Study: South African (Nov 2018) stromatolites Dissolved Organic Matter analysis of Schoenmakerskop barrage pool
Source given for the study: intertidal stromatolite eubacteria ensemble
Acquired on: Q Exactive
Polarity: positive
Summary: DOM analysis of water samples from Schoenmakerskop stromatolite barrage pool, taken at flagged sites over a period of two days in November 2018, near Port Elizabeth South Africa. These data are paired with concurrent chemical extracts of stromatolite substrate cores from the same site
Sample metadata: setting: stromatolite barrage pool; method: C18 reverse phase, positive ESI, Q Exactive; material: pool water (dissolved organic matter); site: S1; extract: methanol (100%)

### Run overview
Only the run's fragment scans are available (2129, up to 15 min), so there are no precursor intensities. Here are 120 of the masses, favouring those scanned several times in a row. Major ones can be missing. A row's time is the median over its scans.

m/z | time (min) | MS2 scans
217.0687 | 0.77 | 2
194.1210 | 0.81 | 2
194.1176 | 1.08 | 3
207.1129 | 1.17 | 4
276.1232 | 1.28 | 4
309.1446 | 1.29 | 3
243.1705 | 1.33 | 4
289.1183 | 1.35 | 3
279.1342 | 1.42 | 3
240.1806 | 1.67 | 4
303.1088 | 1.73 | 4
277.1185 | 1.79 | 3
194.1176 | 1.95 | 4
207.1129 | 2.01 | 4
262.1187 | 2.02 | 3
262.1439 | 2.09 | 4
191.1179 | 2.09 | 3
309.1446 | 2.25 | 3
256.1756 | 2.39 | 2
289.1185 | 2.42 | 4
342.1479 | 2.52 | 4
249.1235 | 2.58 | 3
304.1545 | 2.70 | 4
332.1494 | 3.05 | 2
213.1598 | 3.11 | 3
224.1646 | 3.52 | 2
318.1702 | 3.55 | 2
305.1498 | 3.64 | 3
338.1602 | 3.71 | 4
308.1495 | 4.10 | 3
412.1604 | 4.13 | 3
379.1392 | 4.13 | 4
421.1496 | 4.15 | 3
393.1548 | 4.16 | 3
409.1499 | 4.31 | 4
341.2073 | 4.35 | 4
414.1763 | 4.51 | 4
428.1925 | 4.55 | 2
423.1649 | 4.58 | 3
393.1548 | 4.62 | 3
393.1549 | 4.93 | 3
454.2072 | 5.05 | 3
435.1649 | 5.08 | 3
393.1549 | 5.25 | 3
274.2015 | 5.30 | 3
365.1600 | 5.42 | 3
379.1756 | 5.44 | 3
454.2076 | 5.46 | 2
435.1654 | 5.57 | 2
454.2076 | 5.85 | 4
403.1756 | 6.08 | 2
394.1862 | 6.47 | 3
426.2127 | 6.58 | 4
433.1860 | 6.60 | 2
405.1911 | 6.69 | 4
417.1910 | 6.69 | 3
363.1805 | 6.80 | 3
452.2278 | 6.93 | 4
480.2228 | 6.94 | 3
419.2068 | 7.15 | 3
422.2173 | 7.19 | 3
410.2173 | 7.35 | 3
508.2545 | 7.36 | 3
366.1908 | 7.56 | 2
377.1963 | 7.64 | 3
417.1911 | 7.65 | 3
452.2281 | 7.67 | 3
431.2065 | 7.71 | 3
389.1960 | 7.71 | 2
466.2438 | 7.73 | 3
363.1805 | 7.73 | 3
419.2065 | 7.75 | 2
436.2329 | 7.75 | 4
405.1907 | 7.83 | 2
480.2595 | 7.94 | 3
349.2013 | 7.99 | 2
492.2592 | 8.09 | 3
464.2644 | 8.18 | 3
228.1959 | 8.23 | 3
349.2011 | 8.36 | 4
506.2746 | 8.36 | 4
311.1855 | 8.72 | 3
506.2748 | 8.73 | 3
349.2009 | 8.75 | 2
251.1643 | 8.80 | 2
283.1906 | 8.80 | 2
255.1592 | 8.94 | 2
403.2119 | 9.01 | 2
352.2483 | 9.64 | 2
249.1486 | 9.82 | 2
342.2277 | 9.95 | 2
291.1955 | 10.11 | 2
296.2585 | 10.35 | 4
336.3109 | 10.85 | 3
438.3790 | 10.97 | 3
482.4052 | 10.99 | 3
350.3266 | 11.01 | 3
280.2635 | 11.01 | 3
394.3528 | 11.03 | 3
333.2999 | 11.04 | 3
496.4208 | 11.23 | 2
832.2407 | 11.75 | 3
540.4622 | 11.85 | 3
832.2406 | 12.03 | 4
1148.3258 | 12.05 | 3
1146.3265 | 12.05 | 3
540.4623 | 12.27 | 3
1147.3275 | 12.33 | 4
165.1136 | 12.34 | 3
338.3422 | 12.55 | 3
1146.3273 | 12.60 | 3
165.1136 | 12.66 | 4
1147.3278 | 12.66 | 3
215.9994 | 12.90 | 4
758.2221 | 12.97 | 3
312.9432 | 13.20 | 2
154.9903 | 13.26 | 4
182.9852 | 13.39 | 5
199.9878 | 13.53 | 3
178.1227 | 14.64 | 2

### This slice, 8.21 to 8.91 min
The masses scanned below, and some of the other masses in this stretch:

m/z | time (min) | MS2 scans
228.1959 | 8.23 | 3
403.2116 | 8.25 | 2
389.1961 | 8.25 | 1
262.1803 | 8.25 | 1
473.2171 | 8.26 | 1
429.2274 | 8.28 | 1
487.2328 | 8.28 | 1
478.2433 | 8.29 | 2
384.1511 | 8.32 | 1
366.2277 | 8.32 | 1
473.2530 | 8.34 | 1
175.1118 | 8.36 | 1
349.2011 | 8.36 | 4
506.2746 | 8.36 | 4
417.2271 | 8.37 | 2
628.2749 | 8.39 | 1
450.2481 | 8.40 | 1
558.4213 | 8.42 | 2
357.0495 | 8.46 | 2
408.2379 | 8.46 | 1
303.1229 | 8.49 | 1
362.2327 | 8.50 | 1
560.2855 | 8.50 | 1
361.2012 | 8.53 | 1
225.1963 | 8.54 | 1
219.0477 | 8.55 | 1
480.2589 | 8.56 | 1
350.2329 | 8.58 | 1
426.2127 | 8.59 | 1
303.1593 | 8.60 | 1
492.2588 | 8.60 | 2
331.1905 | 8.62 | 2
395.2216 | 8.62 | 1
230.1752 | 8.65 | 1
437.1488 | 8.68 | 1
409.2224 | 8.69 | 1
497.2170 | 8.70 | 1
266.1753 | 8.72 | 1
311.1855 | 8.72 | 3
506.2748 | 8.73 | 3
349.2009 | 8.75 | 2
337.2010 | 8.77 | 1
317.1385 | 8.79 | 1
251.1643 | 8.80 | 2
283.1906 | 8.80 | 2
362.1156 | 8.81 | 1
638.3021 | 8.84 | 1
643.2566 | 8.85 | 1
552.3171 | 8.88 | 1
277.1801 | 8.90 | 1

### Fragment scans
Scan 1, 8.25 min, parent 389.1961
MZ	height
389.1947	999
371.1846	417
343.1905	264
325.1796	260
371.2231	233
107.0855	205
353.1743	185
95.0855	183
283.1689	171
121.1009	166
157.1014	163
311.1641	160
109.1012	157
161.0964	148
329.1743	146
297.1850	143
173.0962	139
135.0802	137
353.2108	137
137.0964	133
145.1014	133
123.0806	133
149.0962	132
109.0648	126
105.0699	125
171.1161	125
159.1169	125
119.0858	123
Ion formula C22H29O6+; adduct and structure open. Estimated probability 0.99.
Annotated peaks:
  95.0855: C7H11+
  105.0699: C8H9+
  107.0855: C8H11+
  109.0648: C7H9O+
  109.1012: C8H13+
  119.0858: C9H11+
  121.1009: C9H13+
  123.0806: C8H11O+
  135.0802: C9H11O+
  137.0964: C9H13O+
  145.1014: C11H13+
  149.0962: C10H13O+
  157.1014: C12H13+
  159.1169: C12H15+
  161.0964: C11H13O+
  171.1161: C13H15+
  173.0962: C12H13O+
  283.1689: C19H23O2+
  297.1850: C20H25O2+ (loss of C2H4O4)
  311.1641: C20H23O3+ (loss of C2H6O3)
  325.1796: C21H25O3+ (loss of CH2O2 + H2O)
  329.1743: C20H25O4+ (loss of C2H4O2)
  343.1905: C21H27O4+ (loss of CH2O2)
  353.1743: C22H25O4+ (loss of 2 H2O)
  371.1846: C22H27O5+ (loss of H2O)
  389.1947: precursor

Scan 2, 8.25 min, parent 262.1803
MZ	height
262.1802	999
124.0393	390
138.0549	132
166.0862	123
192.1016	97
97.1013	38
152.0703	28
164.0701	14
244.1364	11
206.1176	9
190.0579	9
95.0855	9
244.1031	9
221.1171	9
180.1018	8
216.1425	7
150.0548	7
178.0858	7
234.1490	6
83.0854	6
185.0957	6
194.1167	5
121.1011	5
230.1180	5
Likely formula C16H23NO2 ([M+H]+, ion C16H24NO2+). Estimated probability 0.92.
Annotated peaks:
  97.1013: C7H13+
  124.0393: C6H6NO2+
  138.0549: C7H8NO2+
  152.0703: C8H10NO2+
  166.0862: C9H12NO2+ (loss of C7H12)
  192.1016: C11H14NO2+ (loss of C5H10)
  262.1802: precursor
Ranked candidates for C16H23NO2 [M+H]+:
  C=CC1(C)CC(C)CC(C)C1c1c(O)cc[nH]c1=O (0.32)
  deoxy-PF1140, CC1CC(C)C2c3c(ccnc3O)OC(C)C2(C)C1 (0.22)
  Hypocrellutin B, CC1CC(C)C2c3c(cc[nH]c3=O)OC(C)(C1)C2C (0.05)
  CC=C(C)CC(C)CC(C)=Cc1c(O)cc[nH]c1=O (0.05)
  none of these (0.36)

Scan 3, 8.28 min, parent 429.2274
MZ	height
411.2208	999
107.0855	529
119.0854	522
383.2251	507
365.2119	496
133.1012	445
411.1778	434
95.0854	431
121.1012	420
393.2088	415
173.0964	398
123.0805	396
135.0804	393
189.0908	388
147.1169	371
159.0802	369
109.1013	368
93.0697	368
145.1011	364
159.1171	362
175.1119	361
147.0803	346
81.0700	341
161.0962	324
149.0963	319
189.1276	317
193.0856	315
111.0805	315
Neutral losses: CH2O2 + H2O to 365.2119. Fragments with one fitting formula: 159.1171 C12H15+, 149.0963 C10H13O+, 147.1169 C11H15+, 145.1011 C11H13+, 135.0804 C9H11O+, 133.1012 C10H13+, 123.0805 C8H11O+, 121.1012 C9H13+, 119.0854 C9H11+, 111.0805 C7H11O+, 109.1013 C8H13+, 107.0855 C8H11+, 95.0854 C7H11+, 93.0697 C7H9+, 81.0700 C6H9+.

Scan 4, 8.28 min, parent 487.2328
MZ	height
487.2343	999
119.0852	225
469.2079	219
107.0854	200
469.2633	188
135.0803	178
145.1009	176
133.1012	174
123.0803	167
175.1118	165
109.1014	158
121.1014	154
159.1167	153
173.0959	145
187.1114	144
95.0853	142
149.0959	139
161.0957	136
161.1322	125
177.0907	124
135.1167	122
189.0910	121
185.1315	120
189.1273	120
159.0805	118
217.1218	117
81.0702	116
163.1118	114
Ion formula C27H35O8+; adduct and structure open. Estimated probability 0.98.
Annotated peaks:
  81.0702: C6H9+
  95.0853: C7H11+
  107.0854: C8H11+
  109.1014: C8H13+
  119.0852: C9H11+
  121.1014: C9H13+
  123.0803: C8H11O+
  133.1012: C10H13+
  135.0803: C9H11O+
  135.1167: C10H15+
  145.1009: C11H13+
  149.0959: C10H13O+
  159.0805: C11H11O+
  159.1167: C12H15+
  161.0957: C11H13O+
  161.1322: C12H17+
  163.1118: C11H15O+
  173.0959: C12H13O+
  175.1118: C12H15O+
  177.0907: C11H13O2+
  185.1315: C14H17+
  187.1114: C13H15O+
  189.0910: C12H13O2+
  189.1273: C13H17O+
  217.1218: C14H17O2+
  487.2343: precursor

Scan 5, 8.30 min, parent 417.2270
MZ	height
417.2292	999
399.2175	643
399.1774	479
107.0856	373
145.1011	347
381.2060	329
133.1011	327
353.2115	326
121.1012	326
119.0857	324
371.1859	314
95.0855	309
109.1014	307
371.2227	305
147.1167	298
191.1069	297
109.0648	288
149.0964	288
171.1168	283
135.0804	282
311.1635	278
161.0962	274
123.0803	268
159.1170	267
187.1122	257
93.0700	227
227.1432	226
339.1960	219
Ion formula C24H33O6+; adduct and structure open. Estimated probability 1.00.
Annotated peaks:
  93.0700: C7H9+
  95.0855: C7H11+
  107.0856: C8H11+
  109.0648: C7H9O+
  109.1014: C8H13+
  119.0857: C9H11+
  121.1012: C9H13+
  123.0803: C8H11O+
  133.1011: C10H13+
  135.0804: C9H11O+
  145.1011: C11H13+
  147.1167: C11H15+
  149.0964: C10H13O+
  159.1170: C12H15+
  161.0962: C11H13O+
  171.1168: C13H15+
  187.1122: C13H15O+
  191.1069: C12H15O2+
  227.1432: C16H19O+
  311.1635: C20H23O3+
  339.1960: C22H27O3+ (loss of C2H6O3)
  353.2115: C23H29O3+ (loss of CH2O2 + H2O)
  371.1859: C22H27O5+ (loss of C2H6O)
  371.2227: C23H31O4+ (loss of CH2O2)
  381.2060: C24H29O4+ (loss of 2 H2O)
  399.2175: C24H31O5+ (loss of H2O)
  417.2292: precursor

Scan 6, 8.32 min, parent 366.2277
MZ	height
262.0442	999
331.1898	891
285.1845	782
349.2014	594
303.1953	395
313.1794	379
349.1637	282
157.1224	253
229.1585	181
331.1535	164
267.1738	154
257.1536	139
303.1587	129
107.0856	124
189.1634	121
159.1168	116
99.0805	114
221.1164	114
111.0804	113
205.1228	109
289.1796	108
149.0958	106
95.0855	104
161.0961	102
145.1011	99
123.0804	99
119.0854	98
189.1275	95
Likely formula C20H28O5 ([M+NH4]+, ion C20H32NO5+). Estimated probability 0.96.
Annotated peaks:
  95.0855: C7H11+
  99.0805: C6H11O+
  107.0856: C8H11+
  111.0804: C7H11O+
  119.0854: C9H11+
  123.0804: C8H11O+
  145.1011: C11H13+
  149.0958: C10H13O+
  157.1224: C9H17O2+
  159.1168: C12H15+
  161.0961: C11H13O+
  189.1275: C13H17O+
  189.1634: C14H21+
  205.1228: C13H17O2+
  221.1164: C13H17O3+
  229.1585: C16H21O+
  257.1536: C17H21O2+
  267.1738: C19H23O+
  285.1845: C19H25O2+
  289.1796: C18H25O3+ (loss of C2H7NO2)
  303.1587: C18H23O4+
  303.1953: C19H27O3+ (loss of CH5NO2)
  313.1794: C20H25O3+ (loss of 2 H2O + NH3)
  331.1898: C20H27O4+ (loss of H2O + NH3)
  349.2014: C20H29O5+ (loss of NH3)

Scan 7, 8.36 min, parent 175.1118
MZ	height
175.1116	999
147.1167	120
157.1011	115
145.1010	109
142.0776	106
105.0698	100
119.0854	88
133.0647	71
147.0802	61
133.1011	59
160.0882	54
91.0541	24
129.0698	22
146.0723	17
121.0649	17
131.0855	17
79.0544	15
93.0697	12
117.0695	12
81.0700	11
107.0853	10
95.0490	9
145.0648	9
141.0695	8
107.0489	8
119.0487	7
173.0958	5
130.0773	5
Ion formula C12H15O+; adduct and structure open. Estimated probability 1.00.
Annotated peaks:
  79.0544: C6H7+ (loss of C6H8O)
  81.0700: C6H9+ (loss of C6H6O)
  91.0541: C7H7+ (loss of C5H8O)
  93.0697: C7H9+ (loss of C5H6O)
  95.0490: C6H7O+ (loss of C6H8)
  105.0698: C8H9+ (loss of C4H6O)
  107.0489: C7H7O+ (loss of C5H8)
  107.0853: C8H11+ (loss of C4H4O)
  117.0695: C9H9+ (loss of C3H6O)
  119.0487: C8H7O+ (loss of C4H8)
  119.0854: C9H11+ (loss of C3H4O)
  121.0649: C8H9O+ (loss of C4H6)
  129.0698: C10H9+ (loss of C2H6O)
  131.0855: C10H11+ (loss of C2H4O)
  133.0647: C9H9O+ (loss of C3H6)
  133.1011: C10H13+ (loss of C2H2O)
  141.0695: C11H9+
  142.0776: C11H10+•
  145.0648: C10H9O+ (loss of C2H6)
  145.1010: C11H13+ (loss of CH2O)
  146.0723: C10H10O+•
  147.0802: C10H11O+ (loss of C2H4)
  147.1167: C11H15+ (loss of CO)
  157.1011: C12H13+ (loss of H2O)
  160.0882: C11H12O+•
  175.1116: precursor

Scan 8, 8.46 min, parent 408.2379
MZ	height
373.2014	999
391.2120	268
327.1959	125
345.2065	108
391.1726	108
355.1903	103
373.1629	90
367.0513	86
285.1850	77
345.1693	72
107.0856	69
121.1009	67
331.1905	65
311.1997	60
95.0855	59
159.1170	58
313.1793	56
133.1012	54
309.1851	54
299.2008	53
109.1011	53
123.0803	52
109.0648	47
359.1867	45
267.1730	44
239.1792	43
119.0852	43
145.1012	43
Likely formula C22H30O6 ([M+NH4]+, ion C22H34NO6+). Estimated probability 0.99.
Annotated peaks:
  95.0855: C7H11+
  107.0856: C8H11+
  109.0648: C7H9O+
  109.1011: C8H13+
  119.0852: C9H11+
  121.1009: C9H13+
  123.0803: C8H11O+
  133.1012: C10H13+
  145.1012: C11H13+
  159.1170: C12H15+
  239.1792: C18H23+
  285.1850: C19H25O2+
  299.2008: C20H27O2+
  309.1851: C21H25O2+
  311.1997: C21H27O2+
  313.1793: C20H25O3+
  327.1959: C21H27O3+
  331.1905: C20H27O4+ (loss of C2H7NO2)
  345.1693: C20H25O5+
  345.2065: C21H29O4+ (loss of CH5NO2)
  355.1903: C22H27O4+ (loss of 2 H2O + NH3)
  373.2014: C22H29O5+ (loss of H2O + NH3)
  391.2120: C22H31O6+ (loss of NH3)

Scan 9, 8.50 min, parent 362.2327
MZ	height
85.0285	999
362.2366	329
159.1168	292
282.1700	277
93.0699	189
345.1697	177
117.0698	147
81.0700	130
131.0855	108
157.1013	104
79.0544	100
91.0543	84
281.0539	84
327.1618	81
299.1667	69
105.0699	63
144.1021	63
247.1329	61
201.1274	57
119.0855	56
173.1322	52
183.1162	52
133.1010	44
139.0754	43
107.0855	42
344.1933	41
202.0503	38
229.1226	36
Ion formula C21H32NO4+; adduct and structure open. Estimated probability 1.00.
Annotated peaks:
  79.0544: C6H7+
  81.0700: C6H9+
  85.0285: C4H5O2+
  91.0543: C7H7+
  93.0699: C7H9+
  105.0699: C8H9+
  107.0855: C8H11+
  117.0698: C9H9+
  119.0855: C9H11+
  131.0855: C10H11+
  133.1010: C10H13+
  139.0754: C8H11O2+
  144.1021: C7H14NO2+
  157.1013: C12H13+
  159.1168: C12H15+
  173.1322: C13H17+
  183.1162: C14H15+
  201.1274: C14H17O+
  247.1329: C15H19O3+
  282.1700: C15H24NO4+ (loss of C6H8)
  362.2366: precursor

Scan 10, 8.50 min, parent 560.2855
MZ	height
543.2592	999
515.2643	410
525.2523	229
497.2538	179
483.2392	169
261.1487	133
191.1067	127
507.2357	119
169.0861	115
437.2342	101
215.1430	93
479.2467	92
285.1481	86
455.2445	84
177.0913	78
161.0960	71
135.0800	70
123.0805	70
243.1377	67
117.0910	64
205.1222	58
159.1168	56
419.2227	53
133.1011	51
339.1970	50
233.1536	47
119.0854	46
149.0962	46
Likely formula C30H38O9 ([M+NH4]+, ion C30H42NO9+). Estimated probability 0.98.
Annotated peaks:
  117.0910: C6H13O2+
  119.0854: C9H11+
  123.0805: C8H11O+
  133.1011: C10H13+
  135.0800: C9H11O+
  149.0962: C10H13O+
  159.1168: C12H15+
  161.0960: C11H13O+
  169.0861: C9H13O3+
  177.0913: C11H13O2+
  191.1067: C12H15O2+
  205.1222: C13H17O2+
  215.1430: C15H19O+
  233.1536: C15H21O2+
  243.1377: C16H19O2+
  261.1487: C16H21O3+
  285.1481: C18H21O3+
  419.2227: C27H31O4+
  497.2538: C29H37O7+ (loss of CH5NO2)
  515.2643: C29H39O8+ (loss of CH3NO)
  543.2592: C30H39O9+ (loss of NH3)

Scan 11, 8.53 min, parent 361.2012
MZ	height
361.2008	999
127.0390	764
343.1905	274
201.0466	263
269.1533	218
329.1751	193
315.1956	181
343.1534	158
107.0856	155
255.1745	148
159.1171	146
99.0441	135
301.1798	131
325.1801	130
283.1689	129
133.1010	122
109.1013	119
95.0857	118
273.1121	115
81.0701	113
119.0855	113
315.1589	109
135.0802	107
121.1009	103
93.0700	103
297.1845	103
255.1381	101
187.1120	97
Likely formula C21H28O5 ([M+H]+, ion C21H29O5+). Estimated probability 0.73.
Annotated peaks:
  81.0701: C6H9+
  93.0700: C7H9+
  95.0857: C7H11+
  99.0441: C5H7O2+
  107.0856: C8H11+
  109.1013: C8H13+
  119.0855: C9H11+
  121.1009: C9H13+
  127.0390: C6H7O3+
  133.1010: C10H13+
  135.0802: C9H11O+
  159.1171: C12H15+
  187.1120: C13H15O+
  255.1381: C17H19O2+
  255.1745: C18H23O+
  269.1533: C18H21O2+ (loss of C3H8O3)
  273.1121: C16H17O4+ (loss of C5H12O)
  283.1689: C19H23O2+ (loss of C2H6O3)
  297.1845: C20H25O2+ (loss of CH2O2 + H2O)
  301.1798: C19H25O3+ (loss of C2H4O2)
  315.1589: C19H23O4+ (loss of C2H6O)
  315.1956: C20H27O3+ (loss of CH2O2)
  325.1801: C21H25O3+ (loss of 2 H2O)
  329.1751: C20H25O4+ (loss of CH4O)
  343.1905: C21H27O4+ (loss of H2O)
  361.2008: precursor

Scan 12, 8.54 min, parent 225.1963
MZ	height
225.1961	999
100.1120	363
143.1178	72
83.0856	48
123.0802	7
Dicyclohexylurea, O=C(NC1CCCCC1)NC1CCCCC1; C13H24N2O, [M+H]+. No standard was run. Estimated probability 0.98.
Annotated peaks:
  83.0856: C6H11+ from *C1CCCCC1
  100.1120: C6H14N+ from *NC1CCCCC1
  143.1178: C7H15N2O+ from *NC(=O)NC1CCCCC1
  225.1961: precursor
Ranked candidates for C13H24N2O [M+H]+:
  Dicyclohexylurea, O=C(NC1CCCCC1)NC1CCCCC1 (0.98)
  none of these (0.02)

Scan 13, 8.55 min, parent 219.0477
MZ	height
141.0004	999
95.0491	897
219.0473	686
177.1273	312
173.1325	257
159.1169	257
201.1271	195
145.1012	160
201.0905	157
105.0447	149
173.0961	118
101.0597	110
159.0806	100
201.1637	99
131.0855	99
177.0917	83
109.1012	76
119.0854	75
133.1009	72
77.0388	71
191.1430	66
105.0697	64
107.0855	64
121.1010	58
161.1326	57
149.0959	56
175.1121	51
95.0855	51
Diphenylsulfone, O=S(=O)(c1ccccc1)c1ccccc1; C12H10O2S, [M+H]+. No standard was run. Estimated probability 0.92.
Annotated peaks:
  77.0388: C6H5+ phenyl
  95.0491: C6H7O+
  105.0697: C8H9+
  119.0854: C9H11+ (loss of C3O2S)
  131.0855: C10H11+ (loss of C2O2S)
  141.0004: C6H5O2S+ from *S(=O)(=O)c1ccccc1
  159.0806: C11H11O+ (loss of COS)
  219.0473: precursor
Ranked candidates for C12H10O2S [M+H]+:
  Diphenylsulfone, O=S(=O)(c1ccccc1)c1ccccc1 (0.92)
  none of these (0.08)

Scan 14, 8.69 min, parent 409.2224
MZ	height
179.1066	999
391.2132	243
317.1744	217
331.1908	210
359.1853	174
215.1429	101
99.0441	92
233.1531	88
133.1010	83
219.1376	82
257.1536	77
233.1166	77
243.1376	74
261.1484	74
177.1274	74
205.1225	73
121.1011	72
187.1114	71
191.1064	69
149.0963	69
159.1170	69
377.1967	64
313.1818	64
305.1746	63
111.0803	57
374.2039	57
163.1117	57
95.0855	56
Ion formula C22H33O7+; adduct and structure open. Estimated probability 0.93.
Annotated peaks:
  95.0855: C7H11+
  99.0441: C5H7O2+
  111.0803: C7H11O+
  121.1011: C9H13+
  133.1010: C10H13+
  149.0963: C10H13O+
  159.1170: C12H15+
  163.1117: C11H15O+
  177.1274: C12H17O+
  179.1066: C11H15O2+
  187.1114: C13H15O+
  191.1064: C12H15O2+
  205.1225: C13H17O2+
  215.1429: C15H19O+
  219.1376: C14H19O2+
  233.1166: C14H17O3+
  233.1531: C15H21O2+
  243.1376: C16H19O2+
  257.1536: C17H21O2+
  261.1484: C16H21O3+
  305.1746: C18H25O4+
  317.1744: C19H25O4+ (loss of C3H8O3)
  331.1908: C20H27O4+ (loss of C2H6O3)
  359.1853: C21H27O5+
  377.1967: C21H29O6+ (loss of CH4O)

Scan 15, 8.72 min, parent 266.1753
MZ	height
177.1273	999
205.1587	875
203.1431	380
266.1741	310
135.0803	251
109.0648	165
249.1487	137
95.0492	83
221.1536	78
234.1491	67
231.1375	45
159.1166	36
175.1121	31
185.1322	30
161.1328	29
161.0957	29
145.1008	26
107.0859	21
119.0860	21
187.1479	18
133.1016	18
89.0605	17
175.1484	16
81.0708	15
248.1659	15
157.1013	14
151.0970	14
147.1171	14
Ion formula C15H24NO3+; adduct and structure open. Estimated probability 1.00.
Annotated peaks:
  95.0492: C6H7O+
  109.0648: C7H9O+
  135.0803: C9H11O+
  177.1273: C12H17O+ (loss of C3H7NO2)
  203.1431: C14H19O+ (loss of CH5NO2)
  205.1587: C14H21O+ (loss of CH3NO2)
  221.1536: C14H21O2+ (loss of CH3NO)
  231.1375: C15H19O2+ (loss of H2O + NH3)
  234.1491: C14H20NO2+ (loss of CH4O)
  249.1487: C15H21O3+ (loss of NH3)
  266.1741: precursor

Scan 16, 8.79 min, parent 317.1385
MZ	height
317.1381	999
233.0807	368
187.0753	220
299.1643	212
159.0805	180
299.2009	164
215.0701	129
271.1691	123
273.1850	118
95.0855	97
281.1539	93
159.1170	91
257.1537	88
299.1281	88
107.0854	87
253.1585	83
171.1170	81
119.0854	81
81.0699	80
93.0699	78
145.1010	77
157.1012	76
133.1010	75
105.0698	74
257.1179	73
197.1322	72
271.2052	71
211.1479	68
Ion formula C18H21O5+; adduct and structure open. Estimated probability 1.00.
Annotated peaks:
  81.0699: C6H9+
  93.0699: C7H9+
  95.0855: C7H11+
  105.0698: C8H9+
  107.0854: C8H11+
  119.0854: C9H11+
  133.1010: C10H13+
  145.1010: C11H13+
  157.1012: C12H13+
  159.0805: C11H11O+
  159.1170: C12H15+
  171.1170: C13H15+
  187.0753: C12H11O2+
  197.1322: C15H17+
  211.1479: C16H19+
  215.0701: C13H11O3+
  233.0807: C13H13O4+ (loss of C5H8O)
  257.1179: C16H17O3+ (loss of C2H4O2)
  299.1281: C18H19O4+ (loss of H2O)
  317.1381: precursor

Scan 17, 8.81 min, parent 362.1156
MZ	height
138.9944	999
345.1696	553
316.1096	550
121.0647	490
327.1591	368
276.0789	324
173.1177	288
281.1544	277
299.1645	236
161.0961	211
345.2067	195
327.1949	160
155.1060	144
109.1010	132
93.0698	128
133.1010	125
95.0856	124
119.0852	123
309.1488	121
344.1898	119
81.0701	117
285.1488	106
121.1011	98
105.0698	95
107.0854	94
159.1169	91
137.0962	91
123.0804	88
bezafibrate, CC(C)(Oc1ccc(CCNC(=O)c2ccc(Cl)cc2)cc1)C(=O)O or a close isomer (C19H20ClNO4, [M+H]+). Estimated probability 0.99.
Annotated peaks:
  81.0701: C6H9+
  93.0698: C7H9+
  95.0856: C7H11+
  105.0698: C8H9+
  107.0854: C8H11+
  109.1010: C8H13+
  119.0852: C9H11+
  121.0647: C8H9O+
  121.1011: C9H13+
  123.0804: C8H11O+
  133.1010: C10H13+
  137.0962: C9H13O+
  138.9944: C7H4ClO+
  155.1060: C9H15O2+
  159.1169: C12H15+
  161.0961: C11H13O+
  173.1177: C9H17O3+
  276.0789: C15H15ClNO2+ (loss of C4H6O2)
  281.1544: C19H21O2+ (loss of ClNO2)
  285.1488: C18H21O3+ (loss of CClNO)
  316.1096: C18H19ClNO2+ (loss of CH2O2)
Ranked candidates for C19H20ClNO4 [M+H]+:
  bezafibrate, CC(C)(Oc1ccc(CCNC(=O)c2ccc(Cl)cc2)cc1)C(=O)O (0.31)
  none of these (0.69)

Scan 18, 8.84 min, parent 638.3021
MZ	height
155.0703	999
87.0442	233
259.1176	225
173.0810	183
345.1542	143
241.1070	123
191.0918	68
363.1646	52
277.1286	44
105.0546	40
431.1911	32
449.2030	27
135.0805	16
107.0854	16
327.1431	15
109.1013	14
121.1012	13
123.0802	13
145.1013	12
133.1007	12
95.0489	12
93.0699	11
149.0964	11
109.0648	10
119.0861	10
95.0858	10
[M+NH4]+ of C28H44O15, probably CC(O)CC(=O)OC(C)CC(=O)OC(C)CC(=O)OC(C)CC(=O)OC(C)CC(=O)OC(C)CC(=O)OC(C)CC(=O)O. Estimated probability 0.75.
Annotated peaks:
  87.0442: C4H7O2+
  155.0703: C8H11O3+
  173.0810: C8H13O4+
  191.0918: C8H15O5+
  241.1070: C12H17O5+
  259.1176: C12H19O6+
  277.1286: C12H21O7+
  345.1542: C16H25O8+
  363.1646: C16H27O9+
Ranked candidates for C28H44O15 [M+NH4]+:
  CC(O)CC(=O)OC(C)CC(=O)OC(C)CC(=O)OC(C)CC(=O)OC(C)CC(=O)OC(C)CC(=O)OC(C)CC(=O)O (0.75)
  none of these (0.25)

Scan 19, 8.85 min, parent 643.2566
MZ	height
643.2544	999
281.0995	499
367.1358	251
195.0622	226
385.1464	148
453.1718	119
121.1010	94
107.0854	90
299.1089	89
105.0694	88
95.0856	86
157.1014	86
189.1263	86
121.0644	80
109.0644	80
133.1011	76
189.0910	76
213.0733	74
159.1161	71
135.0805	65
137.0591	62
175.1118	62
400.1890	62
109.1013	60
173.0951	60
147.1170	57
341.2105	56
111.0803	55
Comes out with scan 18, and together they fit one molecule, C28H44O15, as [M+NH4]+ there and [M+Na]+ here. The ion is then C28H44NaO15+.
Annotated peaks:
  95.0856: C7H11+
  105.0694: C8H9+
  107.0854: C8H11+
  109.0644: C7H9O+
  109.1013: C8H13+
  111.0803: C7H11O+
  121.0644: C8H9O+
  121.1010: C9H13+
  133.1011: C10H13+
  135.0805: C9H11O+
  137.0591: C8H9O2+
  147.1170: C11H15+
  157.1014: C12H13+
  159.1161: C12H15+
  173.0951: C12H13O+
  175.1118: C12H15O+
  189.0910: C12H13O2+
  195.0622: C8H12NaO4+
  213.0733: C8H14NaO5+
  281.0995: C12H18NaO6+
  341.2105: C22H29O3+
  367.1358: C16H24NaO8+
  385.1464: C16H26NaO9+
  453.1718: C20H30NaO10+
  643.2544: precursor
Ranked candidates for C28H44O15 [M+Na]+:
  CC(O)CC(=O)OC(C)CC(=O)OC(C)CC(=O)OC(C)CC(=O)OC(C)CC(=O)OC(C)CC(=O)OC(C)CC(=O)O (0.53)
  none of these (0.47)

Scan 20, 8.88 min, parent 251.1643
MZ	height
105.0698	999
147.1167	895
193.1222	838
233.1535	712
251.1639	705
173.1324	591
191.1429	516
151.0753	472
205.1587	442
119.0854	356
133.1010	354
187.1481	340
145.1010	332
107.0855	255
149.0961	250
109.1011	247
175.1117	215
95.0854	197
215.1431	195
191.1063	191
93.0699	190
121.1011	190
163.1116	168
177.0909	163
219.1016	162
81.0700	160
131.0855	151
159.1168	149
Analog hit: parthenolide | C=C1C(=O)OC2C1CCC(C)=CCCC1(C)OC21 | [M+H]+ | delta +2.0157 | +H2. Likely C15H22O3, observed as [M+H]+. Reads as two more hydrogens (a reduced form). Treat the relationship as a lead only.
Annotated peaks:
  81.0700: C6H9+
  93.0699: C7H9+
  95.0854: C7H11+
  105.0698: C8H9+
  107.0855: C8H11+
  109.1011: C8H13+
  119.0854: C9H11+
  121.1011: C9H13+
  131.0855: C10H11+
  133.1010: C10H13+
  145.1010: C11H13+
  147.1167: C11H15+
  149.0961: C10H13O+
  151.0753: C9H11O2+
  159.1168: C12H15+ (loss of C3H8O3)
  163.1116: C11H15O+ (loss of C4H8O2)
  173.1324: C13H17+ (loss of C2H6O3)
  175.1117: C12H15O+ (loss of C3H8O2)
  177.0909: C11H13O2+ (loss of C4H10O)
  187.1481: C14H19+ (loss of CH2O2 + H2O)
  191.1063: C12H15O2+ (loss of C3H8O)
  191.1429: C13H19O+ (loss of C2H4O2)
  193.1222: C12H17O2+ (loss of C3H6O)
  205.1587: C14H21O+ (loss of CH2O2)
  215.1431: C15H19O+ (loss of 2 H2O)
  233.1535: C15H21O2+ (loss of H2O)
  251.1639: precursor

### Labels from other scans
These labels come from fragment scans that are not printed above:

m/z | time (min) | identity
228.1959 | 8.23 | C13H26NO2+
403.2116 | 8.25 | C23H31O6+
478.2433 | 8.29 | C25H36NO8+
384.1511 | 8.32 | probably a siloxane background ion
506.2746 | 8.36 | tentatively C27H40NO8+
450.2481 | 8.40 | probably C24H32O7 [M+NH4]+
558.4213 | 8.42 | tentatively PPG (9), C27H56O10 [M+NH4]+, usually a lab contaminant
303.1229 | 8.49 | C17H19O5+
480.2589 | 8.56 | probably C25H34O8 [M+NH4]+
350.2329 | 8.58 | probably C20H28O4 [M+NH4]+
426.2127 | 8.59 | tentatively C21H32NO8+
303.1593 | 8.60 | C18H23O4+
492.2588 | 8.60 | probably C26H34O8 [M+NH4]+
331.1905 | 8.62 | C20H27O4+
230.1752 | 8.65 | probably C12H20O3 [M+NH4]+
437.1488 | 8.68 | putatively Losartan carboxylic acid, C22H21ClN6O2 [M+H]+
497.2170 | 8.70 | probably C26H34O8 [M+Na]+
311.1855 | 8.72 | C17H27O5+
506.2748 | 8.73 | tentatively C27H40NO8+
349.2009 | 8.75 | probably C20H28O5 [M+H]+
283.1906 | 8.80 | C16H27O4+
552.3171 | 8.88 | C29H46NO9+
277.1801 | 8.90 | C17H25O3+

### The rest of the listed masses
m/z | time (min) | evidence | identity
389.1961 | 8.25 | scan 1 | C22H29O6+
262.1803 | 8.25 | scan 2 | probably C16H23NO2 [M+H]+
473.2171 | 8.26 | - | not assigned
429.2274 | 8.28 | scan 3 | not assigned
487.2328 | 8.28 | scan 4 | C27H35O8+
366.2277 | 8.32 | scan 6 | probably C20H28O5 [M+NH4]+
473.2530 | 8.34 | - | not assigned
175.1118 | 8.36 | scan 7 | C12H15O+
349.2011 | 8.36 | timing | probably [M+H]+ of the molecule that gives 366.2277 (C20H28O5)
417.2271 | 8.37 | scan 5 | C24H33O6+
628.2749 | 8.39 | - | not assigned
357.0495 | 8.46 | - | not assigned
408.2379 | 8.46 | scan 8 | probably C22H30O6 [M+NH4]+
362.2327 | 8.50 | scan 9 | C21H32NO4+
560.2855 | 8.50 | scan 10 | probably C30H38O9 [M+NH4]+
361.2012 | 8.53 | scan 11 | probably C21H28O5 [M+H]+
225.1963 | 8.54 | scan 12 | Dicyclohexylurea, C13H24N2O [M+H]+, usually a lab contaminant
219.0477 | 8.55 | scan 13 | Diphenylsulfone, C12H10O2S [M+H]+, usually a lab contaminant
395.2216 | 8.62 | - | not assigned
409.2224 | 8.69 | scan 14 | C22H33O7+
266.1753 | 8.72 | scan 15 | C15H24NO3+
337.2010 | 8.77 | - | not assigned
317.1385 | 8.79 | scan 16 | C18H21O5+
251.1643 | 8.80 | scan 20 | probably C15H22O3 [M+H]+
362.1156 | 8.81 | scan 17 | bezafibrate or an isomer, C19H20ClNO4 [M+H]+
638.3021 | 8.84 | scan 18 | likely CC(O)CC(=O)OC(C)CC(=O)OC(C)CC(=O)OC(C)CC(=O)OC(C)CC(=O)OC(C)CC(=O)OC(C)CC(=O)O, C28H44O15 [M+NH4]+, usually a lab contaminant
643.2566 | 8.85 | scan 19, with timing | probably [M+Na]+ of the molecule that gives 638.3021 (C28H44O15), usually a lab contaminant

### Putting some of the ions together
- At 8.32 min, 2 masses probably come from one molecule, C20H28O5: 366.2277 [M+NH4]+ and 349.2011 [M+H]+.
- At 8.84 min, 2 masses probably come from one molecule, likely CC(O)CC(=O)OC(C)CC(=O)OC(C)CC(=O)OC(C)CC(=O)OC(C)CC(=O)OC(C)CC(=O)OC(C)CC(=O)O (C28H44O15), usually a lab contaminant: 638.3021 [M+NH4]+ and 643.2566 [M+Na]+.